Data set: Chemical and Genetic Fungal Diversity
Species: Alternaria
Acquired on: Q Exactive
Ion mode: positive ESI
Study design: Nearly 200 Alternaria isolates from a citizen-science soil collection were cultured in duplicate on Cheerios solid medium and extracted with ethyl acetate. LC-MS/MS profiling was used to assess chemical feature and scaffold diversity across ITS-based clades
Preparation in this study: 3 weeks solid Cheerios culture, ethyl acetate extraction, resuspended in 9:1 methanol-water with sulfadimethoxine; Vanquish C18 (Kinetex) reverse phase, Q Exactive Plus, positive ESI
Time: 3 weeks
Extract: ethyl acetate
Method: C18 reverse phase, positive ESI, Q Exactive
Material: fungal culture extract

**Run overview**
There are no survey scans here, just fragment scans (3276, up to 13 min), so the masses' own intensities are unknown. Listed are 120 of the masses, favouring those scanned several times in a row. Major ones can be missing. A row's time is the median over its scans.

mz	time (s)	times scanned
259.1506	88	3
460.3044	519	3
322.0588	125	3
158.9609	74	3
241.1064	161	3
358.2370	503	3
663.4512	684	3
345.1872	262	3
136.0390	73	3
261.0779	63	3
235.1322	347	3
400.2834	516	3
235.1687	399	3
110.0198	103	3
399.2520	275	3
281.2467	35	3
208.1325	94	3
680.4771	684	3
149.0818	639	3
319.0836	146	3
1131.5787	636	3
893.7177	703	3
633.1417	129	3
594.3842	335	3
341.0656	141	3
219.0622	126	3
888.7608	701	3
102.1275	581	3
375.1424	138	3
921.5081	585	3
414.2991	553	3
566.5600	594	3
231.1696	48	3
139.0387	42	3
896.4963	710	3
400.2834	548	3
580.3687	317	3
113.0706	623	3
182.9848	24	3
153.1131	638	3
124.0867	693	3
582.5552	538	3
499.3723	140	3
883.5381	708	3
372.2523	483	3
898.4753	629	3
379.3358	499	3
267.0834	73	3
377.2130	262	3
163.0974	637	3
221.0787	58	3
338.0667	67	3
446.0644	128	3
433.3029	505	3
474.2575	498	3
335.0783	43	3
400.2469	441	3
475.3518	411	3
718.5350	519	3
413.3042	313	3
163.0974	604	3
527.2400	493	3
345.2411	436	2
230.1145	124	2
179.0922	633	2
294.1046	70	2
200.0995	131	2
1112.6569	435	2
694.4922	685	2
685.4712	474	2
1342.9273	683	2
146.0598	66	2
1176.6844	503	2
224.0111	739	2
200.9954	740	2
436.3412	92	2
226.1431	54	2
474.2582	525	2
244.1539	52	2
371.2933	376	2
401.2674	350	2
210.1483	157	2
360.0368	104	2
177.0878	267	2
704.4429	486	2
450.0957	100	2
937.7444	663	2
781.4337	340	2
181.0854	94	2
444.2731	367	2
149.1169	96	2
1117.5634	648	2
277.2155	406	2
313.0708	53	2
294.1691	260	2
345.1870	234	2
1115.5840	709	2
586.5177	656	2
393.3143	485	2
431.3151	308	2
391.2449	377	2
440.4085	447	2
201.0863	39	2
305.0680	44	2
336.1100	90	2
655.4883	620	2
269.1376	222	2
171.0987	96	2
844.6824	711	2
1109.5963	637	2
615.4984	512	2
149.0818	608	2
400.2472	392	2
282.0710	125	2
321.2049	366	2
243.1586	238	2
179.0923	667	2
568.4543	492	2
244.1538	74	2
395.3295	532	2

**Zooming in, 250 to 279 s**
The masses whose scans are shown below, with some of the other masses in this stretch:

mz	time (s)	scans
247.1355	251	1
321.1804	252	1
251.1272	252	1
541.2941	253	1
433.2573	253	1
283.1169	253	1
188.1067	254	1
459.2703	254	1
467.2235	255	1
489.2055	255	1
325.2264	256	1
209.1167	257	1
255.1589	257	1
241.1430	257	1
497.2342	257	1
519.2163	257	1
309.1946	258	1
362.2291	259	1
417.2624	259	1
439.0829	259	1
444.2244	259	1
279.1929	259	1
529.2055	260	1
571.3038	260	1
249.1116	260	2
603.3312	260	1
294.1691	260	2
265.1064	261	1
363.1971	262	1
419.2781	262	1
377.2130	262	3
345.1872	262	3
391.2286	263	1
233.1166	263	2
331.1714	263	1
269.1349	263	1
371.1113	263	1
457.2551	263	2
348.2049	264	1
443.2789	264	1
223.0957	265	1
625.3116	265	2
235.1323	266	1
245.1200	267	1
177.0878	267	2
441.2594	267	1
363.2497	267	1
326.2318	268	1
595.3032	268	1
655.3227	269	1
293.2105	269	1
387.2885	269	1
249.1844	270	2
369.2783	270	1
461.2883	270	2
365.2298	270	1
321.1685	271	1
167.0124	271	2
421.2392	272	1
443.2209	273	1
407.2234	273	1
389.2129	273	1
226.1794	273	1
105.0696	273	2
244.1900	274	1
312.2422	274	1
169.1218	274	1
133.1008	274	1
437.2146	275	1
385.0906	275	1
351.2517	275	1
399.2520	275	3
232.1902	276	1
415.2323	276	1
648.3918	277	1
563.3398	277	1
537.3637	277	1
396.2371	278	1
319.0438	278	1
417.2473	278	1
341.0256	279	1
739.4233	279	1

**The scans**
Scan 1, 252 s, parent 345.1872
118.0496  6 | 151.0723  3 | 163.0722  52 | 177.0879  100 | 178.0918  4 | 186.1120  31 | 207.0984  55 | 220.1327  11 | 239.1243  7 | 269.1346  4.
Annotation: Best ion formula, uncertain: C13H25N6O5+. This ion alone may not settle the call. Estimated probability 0.77.
Peaks:
118.0496 C4H8NO3+
163.0722 C6H7N6+
177.0879 C7H9N6+
186.1120 C9H16NO3+
239.1243 C9H15N6O2+
269.1346 C10H17N6O3+ (C3H8O2 lost)

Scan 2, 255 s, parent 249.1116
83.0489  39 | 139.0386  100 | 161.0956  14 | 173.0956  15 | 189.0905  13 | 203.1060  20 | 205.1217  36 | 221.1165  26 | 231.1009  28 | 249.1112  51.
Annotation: Composition C14H17O4+; not identified further. Estimated probability 1.00.
Peaks:
83.0489 C5H7O+
139.0386 C7H7O3+
161.0956 C11H13O+ (C3H4O3 lost)
173.0956 C12H13O+ (C2H4O3 lost)
189.0905 C12H13O2+ (C2H4O2 lost)
203.1060 C13H15O2+ (CH2O2 lost)
205.1217 C13H17O2+ (CO2 lost)
221.1165 C13H17O3+ (CO lost)
231.1009 C14H15O3+ (H2O lost)
249.1112 C14H17O4+ (precursor)

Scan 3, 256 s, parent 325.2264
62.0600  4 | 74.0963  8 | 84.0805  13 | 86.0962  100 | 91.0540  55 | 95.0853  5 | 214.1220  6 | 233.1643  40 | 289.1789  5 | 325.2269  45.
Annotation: Level 3: C21H29N2O | [M]+ | Denatonium or isomer | CC[N+](CC)(CC(=O)Nc1c(C)cccc1C)Cc1ccccc1. Class: Carboxylic acids and derivatives.
Peaks:
84.0805 C5H10N+
86.0962 C5H12N+
91.0540 C7H7+
233.1643 C14H21N2O+ (C7H8 lost)
325.2269 C21H29N2O+ (precursor)

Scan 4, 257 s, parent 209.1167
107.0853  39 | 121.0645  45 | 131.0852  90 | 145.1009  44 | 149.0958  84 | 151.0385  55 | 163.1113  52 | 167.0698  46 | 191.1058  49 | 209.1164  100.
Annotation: The ion is best explained as C12H17O3+.
Peaks:
107.0853 C8H11+
121.0645 C8H9O+ (C4H8O2 lost)
131.0852 C10H11+ (C2H6O3 lost)
145.1009 C11H13+ (CH2O2 + H2O lost)
149.0958 C10H13O+ (C2H4O2 lost)
151.0385 C8H7O3+ (C4H10 lost)
163.1113 C11H15O+ (CH2O2 lost)
167.0698 C9H11O3+ (C3H6 lost)
191.1058 C12H15O2+ (H2O lost)
209.1164 C12H17O3+ (precursor)

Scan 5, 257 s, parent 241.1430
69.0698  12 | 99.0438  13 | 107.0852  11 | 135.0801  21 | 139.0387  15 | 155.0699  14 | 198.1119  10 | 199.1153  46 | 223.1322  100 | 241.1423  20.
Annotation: Ion C13H21O4+, likely [M+H]+ of C13H20O4; structure open. Estimated probability 0.92.
Peaks:
69.0698 C5H9+
99.0438 C5H7O2+
107.0852 C8H11+
135.0801 C9H11O+
139.0387 C7H7O3+
155.0699 C8H11O3+ (C5H10O lost)
223.1322 C13H19O3+ (H2O lost)
241.1423 C13H21O4+ (precursor)

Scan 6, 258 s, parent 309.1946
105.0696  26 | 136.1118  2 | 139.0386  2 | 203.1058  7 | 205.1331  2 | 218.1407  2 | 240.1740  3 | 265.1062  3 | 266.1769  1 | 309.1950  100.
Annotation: Best ion formula, uncertain: C20H25N2O+. Estimated probability 0.75.
Peaks:
105.0696 C8H9+
136.1118 C9H14N+
205.1331 C12H17N2O+
240.1740 C17H22N+ (C3H3NO lost)
309.1950 C20H25N2O+ (precursor)

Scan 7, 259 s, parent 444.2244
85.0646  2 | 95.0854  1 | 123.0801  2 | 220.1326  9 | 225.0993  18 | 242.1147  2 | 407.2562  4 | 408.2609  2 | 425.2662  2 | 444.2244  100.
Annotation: Best ion formula, uncertain: C25H31N3NaO3+. Estimated probability 0.78.
Peaks:
85.0646 C5H9O+
95.0854 C7H11+
123.0801 C8H11O+
220.1326 C13H18NO2+
225.0993 C12H14N2NaO+
242.1147 C13H17NNaO2+
444.2244 C25H31N3NaO3+ (precursor)

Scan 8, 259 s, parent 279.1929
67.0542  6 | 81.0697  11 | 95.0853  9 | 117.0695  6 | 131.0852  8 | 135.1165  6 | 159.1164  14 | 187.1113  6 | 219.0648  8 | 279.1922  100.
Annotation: Small ions: 95.0853 C7H11+, 81.0697 C6H9+, 67.0542 C5H7+.

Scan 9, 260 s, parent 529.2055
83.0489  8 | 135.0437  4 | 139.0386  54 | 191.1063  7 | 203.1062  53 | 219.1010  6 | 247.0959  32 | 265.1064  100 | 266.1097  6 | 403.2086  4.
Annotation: Composition C28H33O10+; not identified further. Estimated probability 0.99.
Peaks:
83.0489 C5H7O+
135.0437 C8H7O2+
139.0386 C7H7O3+
191.1063 C12H15O2+
203.1062 C13H15O2+
219.1010 C13H15O3+
247.0959 C14H15O4+
265.1064 C14H17O5+

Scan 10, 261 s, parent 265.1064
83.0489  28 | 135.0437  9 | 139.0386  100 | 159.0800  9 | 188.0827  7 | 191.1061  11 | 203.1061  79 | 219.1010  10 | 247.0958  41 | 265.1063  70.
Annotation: Composition C14H17O5+; not identified further. Estimated probability 1.00.
Peaks:
83.0489 C5H7O+
135.0437 C8H7O2+
139.0386 C7H7O3+
159.0800 C11H11O+
191.1061 C12H15O2+ (C2H2O3 lost)
203.1061 C13H15O2+ (CH2O3 lost)
219.1010 C13H15O3+ (CH2O2 lost)
247.0958 C14H15O4+ (H2O lost)
265.1063 C14H17O5+ (precursor)

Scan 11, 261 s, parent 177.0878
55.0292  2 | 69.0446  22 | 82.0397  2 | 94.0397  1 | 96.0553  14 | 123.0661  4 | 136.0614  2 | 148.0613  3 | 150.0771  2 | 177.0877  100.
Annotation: Ion C7H9N6+, likely [M+H]+ of C7H8N6; structure open. Estimated probability 0.75.
Peaks:
55.0292 C2H3N2+
69.0446 C3H5N2+
82.0397 C3H4N3+ (C4H5N3 lost)
94.0397 C4H4N3+ (C3H5N3 lost)
96.0553 C4H6N3+ (C3H3N3 lost)
123.0661 C5H7N4+ (C2H2N2 lost)
136.0614 C5H6N5+ (C2H3N lost)
148.0613 C6H6N5+ (CH3N lost)
150.0771 C6H8N5+ (HCN lost)
177.0877 C7H9N6+ (precursor)

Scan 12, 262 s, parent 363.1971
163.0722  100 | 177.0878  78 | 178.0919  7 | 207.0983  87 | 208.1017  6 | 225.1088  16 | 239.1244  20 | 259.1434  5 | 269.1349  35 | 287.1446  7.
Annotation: Ion C13H27N6O6+, likely [M+H]+ of C13H26N6O6; structure open. Estimated probability 0.94. Class: Organonitrogen compounds.
Peaks:
163.0722 C6H7N6+
177.0878 C7H9N6+
269.1349 C10H17N6O3+
287.1446 C10H19N6O4+ (C3H8O2 lost)
Chance of each structure for C13H26N6O6 [M+H]+:
COCN(CO)c1nc(N(CO)COC)nc(N(COC)COC)n1, p=46%
COCN(COC)c1nc(N(CO)CO)nc(N(COC)COC)n1, p=23%
not listed, p=31%

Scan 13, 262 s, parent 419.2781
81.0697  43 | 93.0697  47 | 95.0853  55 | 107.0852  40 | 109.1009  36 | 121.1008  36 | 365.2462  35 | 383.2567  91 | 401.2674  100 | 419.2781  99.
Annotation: Ion C25H39O5+, likely [M+H]+ of C25H38O5; structure open. Estimated probability 0.87.
Peaks:
81.0697 C6H9+
93.0697 C7H9+
95.0853 C7H11+
107.0852 C8H11+
109.1009 C8H13+
121.1008 C9H13+
365.2462 C25H33O2+ (3 H2O lost)
383.2567 C25H35O3+ (2 H2O lost)
401.2674 C25H37O4+ (H2O lost)
419.2781 C25H39O5+ (precursor)

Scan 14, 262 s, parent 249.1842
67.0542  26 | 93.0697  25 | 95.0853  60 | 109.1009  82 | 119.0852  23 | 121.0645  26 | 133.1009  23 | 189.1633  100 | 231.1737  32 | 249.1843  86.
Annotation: Composition C16H25O2+; not identified further. Estimated probability 1.00.
Peaks:
67.0542 C5H7+
93.0697 C7H9+
95.0853 C7H11+
109.1009 C8H13+
119.0852 C9H11+
121.0645 C8H9O+
133.1009 C10H13+
189.1633 C14H21+ (C2H4O2 lost)
231.1737 C16H23O+ (H2O lost)
249.1843 C16H25O2+ (precursor)

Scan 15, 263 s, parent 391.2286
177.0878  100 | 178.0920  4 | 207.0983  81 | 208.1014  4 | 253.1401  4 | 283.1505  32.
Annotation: Hexa(methoxymethyl)melamine, C15H30N6O6, [M+H]+, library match (level 2). SMILES COCN(COC)c1nc(N(COC)COC)nc(N(COC)COC)n1. Belongs to Organic nitrogen compounds > Organonitrogen compounds.
Peaks:
177.0878 C7H9N6+
207.0983 C8H11N6O+

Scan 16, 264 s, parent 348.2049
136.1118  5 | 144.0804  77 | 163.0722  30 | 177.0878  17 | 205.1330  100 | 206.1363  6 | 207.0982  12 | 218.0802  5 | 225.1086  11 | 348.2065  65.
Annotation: Ion C22H26N3O+, likely [M+H]+ of C22H25N3O; structure open. Estimated probability 0.77.
Peaks:
136.1118 C9H14N+
144.0804 C10H10N+
205.1330 C12H17N2O+
348.2065 C22H26N3O+ (precursor)

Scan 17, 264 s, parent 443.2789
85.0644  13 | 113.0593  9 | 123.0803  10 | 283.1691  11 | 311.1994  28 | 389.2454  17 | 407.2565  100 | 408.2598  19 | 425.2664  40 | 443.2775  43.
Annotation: Composition C27H39O5+; not identified further. Estimated probability 1.00.
Peaks:
85.0644 C5H9O+
113.0593 C6H9O2+
123.0803 C8H11O+
283.1691 C19H23O2+
311.1994 C21H27O2+
389.2454 C27H33O2+ (3 H2O lost)
407.2565 C27H35O3+ (2 H2O lost)
425.2664 C27H37O4+ (H2O lost)
443.2775 C27H39O5+ (precursor)

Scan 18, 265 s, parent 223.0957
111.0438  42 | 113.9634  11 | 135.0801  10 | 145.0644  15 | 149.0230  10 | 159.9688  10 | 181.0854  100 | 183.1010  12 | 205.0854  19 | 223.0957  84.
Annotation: Composition C12H15O4+; not identified further. Estimated probability 1.00.
Peaks:
111.0438 C6H7O2+
135.0801 C9H11O+ (C3H4O3 lost)
145.0644 C10H9O+ (C2H6O3 lost)
149.0230 C8H5O3+ (C4H10O lost)
181.0854 C10H13O3+ (C2H2O lost)
205.0854 C12H13O3+ (H2O lost)
223.0957 C12H15O4+ (precursor)

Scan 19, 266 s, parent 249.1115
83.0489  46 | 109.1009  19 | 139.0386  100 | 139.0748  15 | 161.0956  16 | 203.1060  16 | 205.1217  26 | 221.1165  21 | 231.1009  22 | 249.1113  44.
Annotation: Composition C14H17O4+; not identified further. Estimated probability 1.00.
Peaks:
83.0489 C5H7O+
109.1009 C8H13+
139.0386 C7H7O3+
139.0748 C8H11O2+
161.0956 C11H13O+ (C3H4O3 lost)
203.1060 C13H15O2+ (CH2O2 lost)
205.1217 C13H17O2+ (CO2 lost)
221.1165 C13H17O3+ (CO lost)
231.1009 C14H15O3+ (H2O lost)
249.1113 C14H17O4+ (precursor)

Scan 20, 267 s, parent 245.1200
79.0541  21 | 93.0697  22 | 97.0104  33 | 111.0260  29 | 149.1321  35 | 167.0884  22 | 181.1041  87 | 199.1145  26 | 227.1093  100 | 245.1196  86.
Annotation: Composition C12H21O3S+; not identified further. Estimated probability 0.99.
Peaks:
79.0541 C6H7+
93.0697 C7H9+
97.0104 C5H5S+
111.0260 C6H7S+
149.1321 C11H17+ (CH4O3S lost)
167.0884 C10H15S+ (C2H6O3 lost)
181.1041 C11H17S+ (CH2O2 + H2O lost)
199.1145 C11H19OS+ (CH2O2 lost)
227.1093 C12H19O2S+ (H2O lost)
245.1196 C12H21O3S+ (precursor)

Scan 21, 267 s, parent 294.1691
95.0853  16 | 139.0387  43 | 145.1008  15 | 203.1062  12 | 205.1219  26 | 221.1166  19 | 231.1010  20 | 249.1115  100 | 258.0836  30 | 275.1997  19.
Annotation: Best ion formula, uncertain: C16H24NO4+. Estimated probability 0.81.
Peaks:
95.0853 C7H11+
139.0387 C7H7O3+
145.1008 C11H13+
203.1062 C13H15O2+ (C3H9NO2 lost)
205.1219 C13H17O2+ (C3H7NO2 lost)
221.1166 C13H17O3+ (C3H7NO lost)
231.1010 C14H15O3+
249.1115 C14H17O4+ (C2H7N lost)

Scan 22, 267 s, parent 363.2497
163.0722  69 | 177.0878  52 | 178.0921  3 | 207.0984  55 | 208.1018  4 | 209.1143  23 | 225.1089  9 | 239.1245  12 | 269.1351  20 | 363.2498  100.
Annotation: Ion C20H36NaO4+, likely [M+Na]+ of C20H36O4; structure open. Estimated probability 0.74.
Peaks:
163.0722 C8H12NaO2+
177.0878 C9H14NaO2+
207.0984 C10H16NaO3+
209.1143 C10H18NaO3+
225.1089 C10H18NaO4+
239.1245 C11H20NaO4+
363.2498 C20H36NaO4+ (precursor)

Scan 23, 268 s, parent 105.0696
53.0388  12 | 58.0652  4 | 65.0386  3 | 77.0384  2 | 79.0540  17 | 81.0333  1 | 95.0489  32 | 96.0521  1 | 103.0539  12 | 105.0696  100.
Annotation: Composition C8H9+; not identified further.

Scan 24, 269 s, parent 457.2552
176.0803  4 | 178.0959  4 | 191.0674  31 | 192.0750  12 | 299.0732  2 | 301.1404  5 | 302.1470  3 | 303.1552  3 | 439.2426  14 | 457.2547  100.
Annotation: Ion C25H38NaO6+, likely [M+Na]+ of C25H38O6; structure open. Estimated probability 0.89.
Peaks:
191.0674 C9H12NaO3+
301.1404 C16H22NaO4+
302.1470 C16H23NaO4+•
303.1552 C16H24NaO4+
457.2547 C25H38NaO6+ (precursor)

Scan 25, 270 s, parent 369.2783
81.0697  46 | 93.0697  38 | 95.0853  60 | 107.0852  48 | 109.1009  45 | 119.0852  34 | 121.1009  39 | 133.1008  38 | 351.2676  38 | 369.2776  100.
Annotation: Composition C25H37O2+; not identified further. Estimated probability 1.00. Class: Prenol lipids.
Peaks:
81.0697 C6H9+
93.0697 C7H9+
95.0853 C7H11+
107.0852 C8H11+
109.1009 C8H13+
119.0852 C9H11+
121.1009 C9H13+
133.1008 C10H13+
351.2676 C25H35O+ (H2O lost)
369.2776 C25H37O2+ (precursor)

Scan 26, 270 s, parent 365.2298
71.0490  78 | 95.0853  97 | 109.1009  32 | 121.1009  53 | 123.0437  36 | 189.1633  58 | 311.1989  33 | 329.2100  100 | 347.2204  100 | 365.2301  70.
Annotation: Ion C21H33O5+, likely [M+H]+ of C21H32O5; structure open. Estimated probability 0.90.
Peaks:
71.0490 C4H7O+
95.0853 C7H11+
109.1009 C8H13+
121.1009 C9H13+
123.0437 C7H7O2+
189.1633 C14H21+
311.1989 C21H27O2+ (3 H2O lost)
329.2100 C21H29O3+ (2 H2O lost)
347.2204 C21H31O4+ (H2O lost)
365.2301 C21H33O5+ (precursor)

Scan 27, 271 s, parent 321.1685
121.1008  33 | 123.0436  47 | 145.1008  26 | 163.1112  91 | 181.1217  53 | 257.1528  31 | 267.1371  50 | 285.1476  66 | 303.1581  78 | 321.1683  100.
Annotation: Ion C18H25O5+, likely [M+H]+ of C18H24O5; structure open. Estimated probability 0.97.
Peaks:
121.1008 C9H13+
123.0436 C7H7O2+
145.1008 C11H13+
163.1112 C11H15O+
181.1217 C11H17O2+
257.1528 C17H21O2+ (CH2O2 + H2O lost)
267.1371 C18H19O2+ (3 H2O lost)
285.1476 C18H21O3+ (2 H2O lost)
303.1581 C18H23O4+ (H2O lost)
321.1683 C18H25O5+ (precursor)
Chance of each structure for C18H24O5 [M+H]+:
CC12CCC3C(CCC4(O)C(O)C(=O)C=CC34O)C1CCC2=O, p=4%
Tricycloalternarene L, CC(CCC(=O)O)C1=CCC2(C)OC3=C(CC12)C(=O)CCC3O, p=3%
Tricycloalternarene a, CC(CCC(=O)O)C1=CCC2(C)OC3=C(CC12)C(=O)C(O)CC3, p=3%
not listed, p=90%

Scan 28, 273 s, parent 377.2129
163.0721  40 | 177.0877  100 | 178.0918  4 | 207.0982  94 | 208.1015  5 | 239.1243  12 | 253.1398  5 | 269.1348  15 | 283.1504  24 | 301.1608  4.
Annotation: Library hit: COCN(CO)c1nc(N(COC)COC)nc(N(COC)COC)n1; C14H28N6O6; [M+H]+.
Peaks:
163.0721 C6H7N6+
177.0877 C7H9N6+
207.0982 C8H11N6O+
283.1504 C11H19N6O3+
301.1608 C11H21N6O4+ (C3H8O2 lost)

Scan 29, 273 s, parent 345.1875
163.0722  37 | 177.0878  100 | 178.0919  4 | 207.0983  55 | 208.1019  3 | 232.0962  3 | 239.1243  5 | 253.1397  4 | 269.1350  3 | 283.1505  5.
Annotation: Elutes with scan 12, and together they fit one molecule, C13H26N6O6, as [M+H]+ there and [M+H-H2O]+ here. Without that clue: Tentative formulas, best first: C15H30NaO7+, score 0.09.

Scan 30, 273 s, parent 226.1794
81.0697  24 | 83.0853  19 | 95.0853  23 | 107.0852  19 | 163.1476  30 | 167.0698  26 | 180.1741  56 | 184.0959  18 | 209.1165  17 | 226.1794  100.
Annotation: Composition C13H24NO2+; not identified further. Estimated probability 1.00.
Peaks:
81.0697 C6H9+
83.0853 C6H11+
95.0853 C7H11+
107.0852 C8H11+
163.1476 C12H19+ (CH5NO2 lost)
180.1741 C12H22N+ (CH2O2 lost)
226.1794 C13H24NO2+ (precursor)

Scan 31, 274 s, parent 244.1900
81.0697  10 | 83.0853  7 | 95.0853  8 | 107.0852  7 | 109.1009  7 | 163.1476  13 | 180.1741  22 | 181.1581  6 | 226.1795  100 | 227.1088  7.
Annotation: Ion C13H26NO3+, likely [M+H]+ of C13H25NO3; structure open. Estimated probability 0.97. Class: Fatty Acyls.
Peaks:
81.0697 C6H9+
83.0853 C6H11+
95.0853 C7H11+
107.0852 C8H11+
109.1009 C8H13+
163.1476 C12H19+
180.1741 C12H22N+ (CH2O2 + H2O lost)
181.1581 C12H21O+ (CH5NO2 lost)
226.1795 C13H24NO2+ (H2O lost)
Chance of each structure for C13H25NO3 [M+H]+:
13-amino-13-oxotridecanoic acid, NC(=O)CCCCCCCCCCCC(=O)O (in silico), p=21%
not listed, p=79%

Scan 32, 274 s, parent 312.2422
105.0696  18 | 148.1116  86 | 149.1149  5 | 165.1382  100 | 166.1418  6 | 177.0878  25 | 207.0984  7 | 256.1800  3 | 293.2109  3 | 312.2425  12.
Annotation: Small ions: 165.1382 C10H17N2+, 148.1116 C10H14N+, 105.0696 C8H9+. Tentative formulas, best first: C20H30N3+, score 0.35.

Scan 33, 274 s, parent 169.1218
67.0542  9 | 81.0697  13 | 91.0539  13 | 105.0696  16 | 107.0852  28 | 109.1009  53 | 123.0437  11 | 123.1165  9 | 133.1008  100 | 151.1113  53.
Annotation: Composition C10H17O2+; not identified further. Estimated probability 1.00. Class: Lactones.
Peaks:
67.0542 C5H7+
81.0697 C6H9+ (C4H8O2 lost)
91.0539 C7H7+
105.0696 C8H9+
107.0852 C8H11+ (C2H6O2 lost)
109.1009 C8H13+ (C2H4O2 lost)
123.1165 C9H15+ (CH2O2 lost)
133.1008 C10H13+ (2 H2O lost)
151.1113 C10H15O+ (H2O lost)

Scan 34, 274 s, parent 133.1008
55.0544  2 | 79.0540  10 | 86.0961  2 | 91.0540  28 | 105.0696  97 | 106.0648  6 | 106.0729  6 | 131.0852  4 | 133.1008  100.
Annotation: Composition C10H13+; not identified further. Estimated probability 1.00.
Peaks:
79.0540 C6H7+ (C4H6 lost)
91.0540 C7H7+ (C3H6 lost)
105.0696 C8H9+ (C2H4 lost)
133.1008 C10H13+ (precursor)

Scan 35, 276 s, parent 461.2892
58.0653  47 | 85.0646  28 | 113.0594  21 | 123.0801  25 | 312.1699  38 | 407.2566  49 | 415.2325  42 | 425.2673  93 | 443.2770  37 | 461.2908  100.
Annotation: Ion C27H41O6+, likely [M+H]+ of C27H40O6; structure open. Estimated probability 0.81.
Peaks:
85.0646 C5H9O+
113.0594 C6H9O2+
123.0801 C8H11O+
407.2566 C27H35O3+ (3 H2O lost)
425.2673 C27H37O4+ (2 H2O lost)
443.2770 C27H39O5+ (H2O lost)
461.2908 C27H41O6+ (precursor)

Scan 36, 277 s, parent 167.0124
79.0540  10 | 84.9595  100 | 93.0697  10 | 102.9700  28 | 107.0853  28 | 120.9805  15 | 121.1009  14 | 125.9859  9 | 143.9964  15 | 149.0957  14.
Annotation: Reads as inorganic or metal-containing ion. This scan alone may not settle the call. Estimated probability 0.78.

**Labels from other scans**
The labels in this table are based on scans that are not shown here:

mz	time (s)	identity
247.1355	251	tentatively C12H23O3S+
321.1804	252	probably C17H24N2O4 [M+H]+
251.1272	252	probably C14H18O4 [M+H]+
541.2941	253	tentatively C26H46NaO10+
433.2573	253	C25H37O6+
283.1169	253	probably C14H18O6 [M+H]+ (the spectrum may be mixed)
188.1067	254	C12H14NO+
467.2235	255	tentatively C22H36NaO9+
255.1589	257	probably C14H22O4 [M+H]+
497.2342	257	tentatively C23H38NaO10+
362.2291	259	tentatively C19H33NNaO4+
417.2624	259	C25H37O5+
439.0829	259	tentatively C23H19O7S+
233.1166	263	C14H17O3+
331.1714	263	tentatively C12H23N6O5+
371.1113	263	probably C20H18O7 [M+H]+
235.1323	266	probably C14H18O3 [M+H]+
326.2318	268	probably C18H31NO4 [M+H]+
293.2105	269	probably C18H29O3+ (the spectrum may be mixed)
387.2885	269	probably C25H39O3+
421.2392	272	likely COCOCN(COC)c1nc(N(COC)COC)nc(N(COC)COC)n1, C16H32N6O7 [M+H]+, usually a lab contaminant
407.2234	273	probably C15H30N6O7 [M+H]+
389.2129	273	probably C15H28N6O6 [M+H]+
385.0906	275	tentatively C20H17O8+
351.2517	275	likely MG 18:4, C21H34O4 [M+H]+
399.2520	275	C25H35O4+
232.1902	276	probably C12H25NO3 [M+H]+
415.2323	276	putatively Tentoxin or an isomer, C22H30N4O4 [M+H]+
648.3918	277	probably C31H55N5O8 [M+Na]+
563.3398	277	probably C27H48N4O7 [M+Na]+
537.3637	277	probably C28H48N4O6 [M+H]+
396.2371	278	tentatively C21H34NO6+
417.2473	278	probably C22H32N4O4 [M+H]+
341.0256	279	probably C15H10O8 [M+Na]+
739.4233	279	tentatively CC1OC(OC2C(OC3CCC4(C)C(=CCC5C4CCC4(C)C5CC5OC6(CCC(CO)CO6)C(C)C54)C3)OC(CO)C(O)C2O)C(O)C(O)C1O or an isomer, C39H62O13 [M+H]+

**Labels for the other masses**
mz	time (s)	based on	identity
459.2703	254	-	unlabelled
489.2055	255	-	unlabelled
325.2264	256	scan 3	tentatively Denatonium or an isomer, C21H29N2O [M]+, usually a lab contaminant
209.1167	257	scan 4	C12H17O3+
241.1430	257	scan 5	probably C13H20O4 [M+H]+
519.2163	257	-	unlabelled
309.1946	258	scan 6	tentatively C20H25N2O+
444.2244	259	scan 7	tentatively C25H31N3NaO3+
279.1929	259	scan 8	unlabelled
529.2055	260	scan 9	C28H33O10+
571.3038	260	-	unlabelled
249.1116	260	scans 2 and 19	C14H17O4+
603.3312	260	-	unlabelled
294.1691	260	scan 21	tentatively C16H24NO4+
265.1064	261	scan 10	C14H17O5+
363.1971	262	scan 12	probably C13H26N6O6 [M+H]+
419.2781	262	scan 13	probably C25H38O5 [M+H]+
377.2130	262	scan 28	putatively COCN(CO)c1nc(N(COC)COC)nc(N(COC)COC)n1, C14H28N6O6 [M+H]+, usually a lab contaminant
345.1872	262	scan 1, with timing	probably [M+H-H2O]+ of the molecule that gives 363.1971 (C13H26N6O6)
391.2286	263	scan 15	putatively Hexa(methoxymethyl)melamine, C15H30N6O6 [M+H]+, usually a lab contaminant
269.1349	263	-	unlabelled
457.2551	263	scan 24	probably C25H38O6 [M+Na]+
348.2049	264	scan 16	probably C22H25N3O [M+H]+
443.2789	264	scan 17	C27H39O5+
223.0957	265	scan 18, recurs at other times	C12H15O4+ (perhaps background, or a peak's tail)
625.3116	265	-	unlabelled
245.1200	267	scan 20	C12H21O3S+
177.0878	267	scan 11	probably C7H8N6 [M+H]+
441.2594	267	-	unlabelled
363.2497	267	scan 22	probably C20H36O4 [M+Na]+
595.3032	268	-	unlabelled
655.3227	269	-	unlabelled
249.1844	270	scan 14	C16H25O2+
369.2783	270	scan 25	C25H37O2+
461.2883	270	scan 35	probably C27H40O6 [M+H]+
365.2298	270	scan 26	probably C21H32O5 [M+H]+
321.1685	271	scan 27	probably C18H24O5 [M+H]+
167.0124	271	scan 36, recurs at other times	probably an inorganic or metal-containing ion (perhaps background, or a peak's tail)
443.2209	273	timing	probably [M+Na]+ of the molecule that gives 421.2392 (likely COCOCN(COC)c1nc(N(COC)COC)nc(N(COC)COC)n1), usually a lab contaminant
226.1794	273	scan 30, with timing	probably [M+H-H2O]+ of the molecule that gives 244.1900 (C13H25NO3)
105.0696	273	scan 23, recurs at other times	probably C8H9+ (perhaps background, or a peak's tail)
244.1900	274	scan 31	probably C13H25NO3 [M+H]+
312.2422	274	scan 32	unlabelled
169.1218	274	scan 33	C10H17O2+
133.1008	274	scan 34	C10H13+
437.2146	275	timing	probably [M+Na]+ of the molecule that gives 415.2323 (putatively Tentoxin or an isomer)
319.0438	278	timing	probably [M+H]+ of the molecule that gives 341.0256 (C15H10O8)

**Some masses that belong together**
- At 262 s, 2 masses probably come from one molecule, C13H26N6O6: 363.1971 [M+H]+ and 345.1872 [M+H-H2O]+.
- At 272 s, 2 masses probably come from one molecule, likely COCOCN(COC)c1nc(N(COC)COC)nc(N(COC)COC)n1 (C16H32N6O7), usually a lab contaminant: 421.2392 [M+H]+ and 443.2209 [M+Na]+.
- At 274 s, 2 masses probably come from one molecule, C13H25NO3: 244.1900 [M+H]+ and 226.1794 [M+H-H2O]+.
- At 276 s, 2 masses probably come from one molecule, putatively Tentoxin or an isomer (C22H30N4O4): 415.2323 [M+H]+ and 437.2146 [M+Na]+.
- At 279 s, 2 masses probably come from one molecule, C15H10O8: 341.0256 [M+Na]+ and 319.0438 [M+H]+.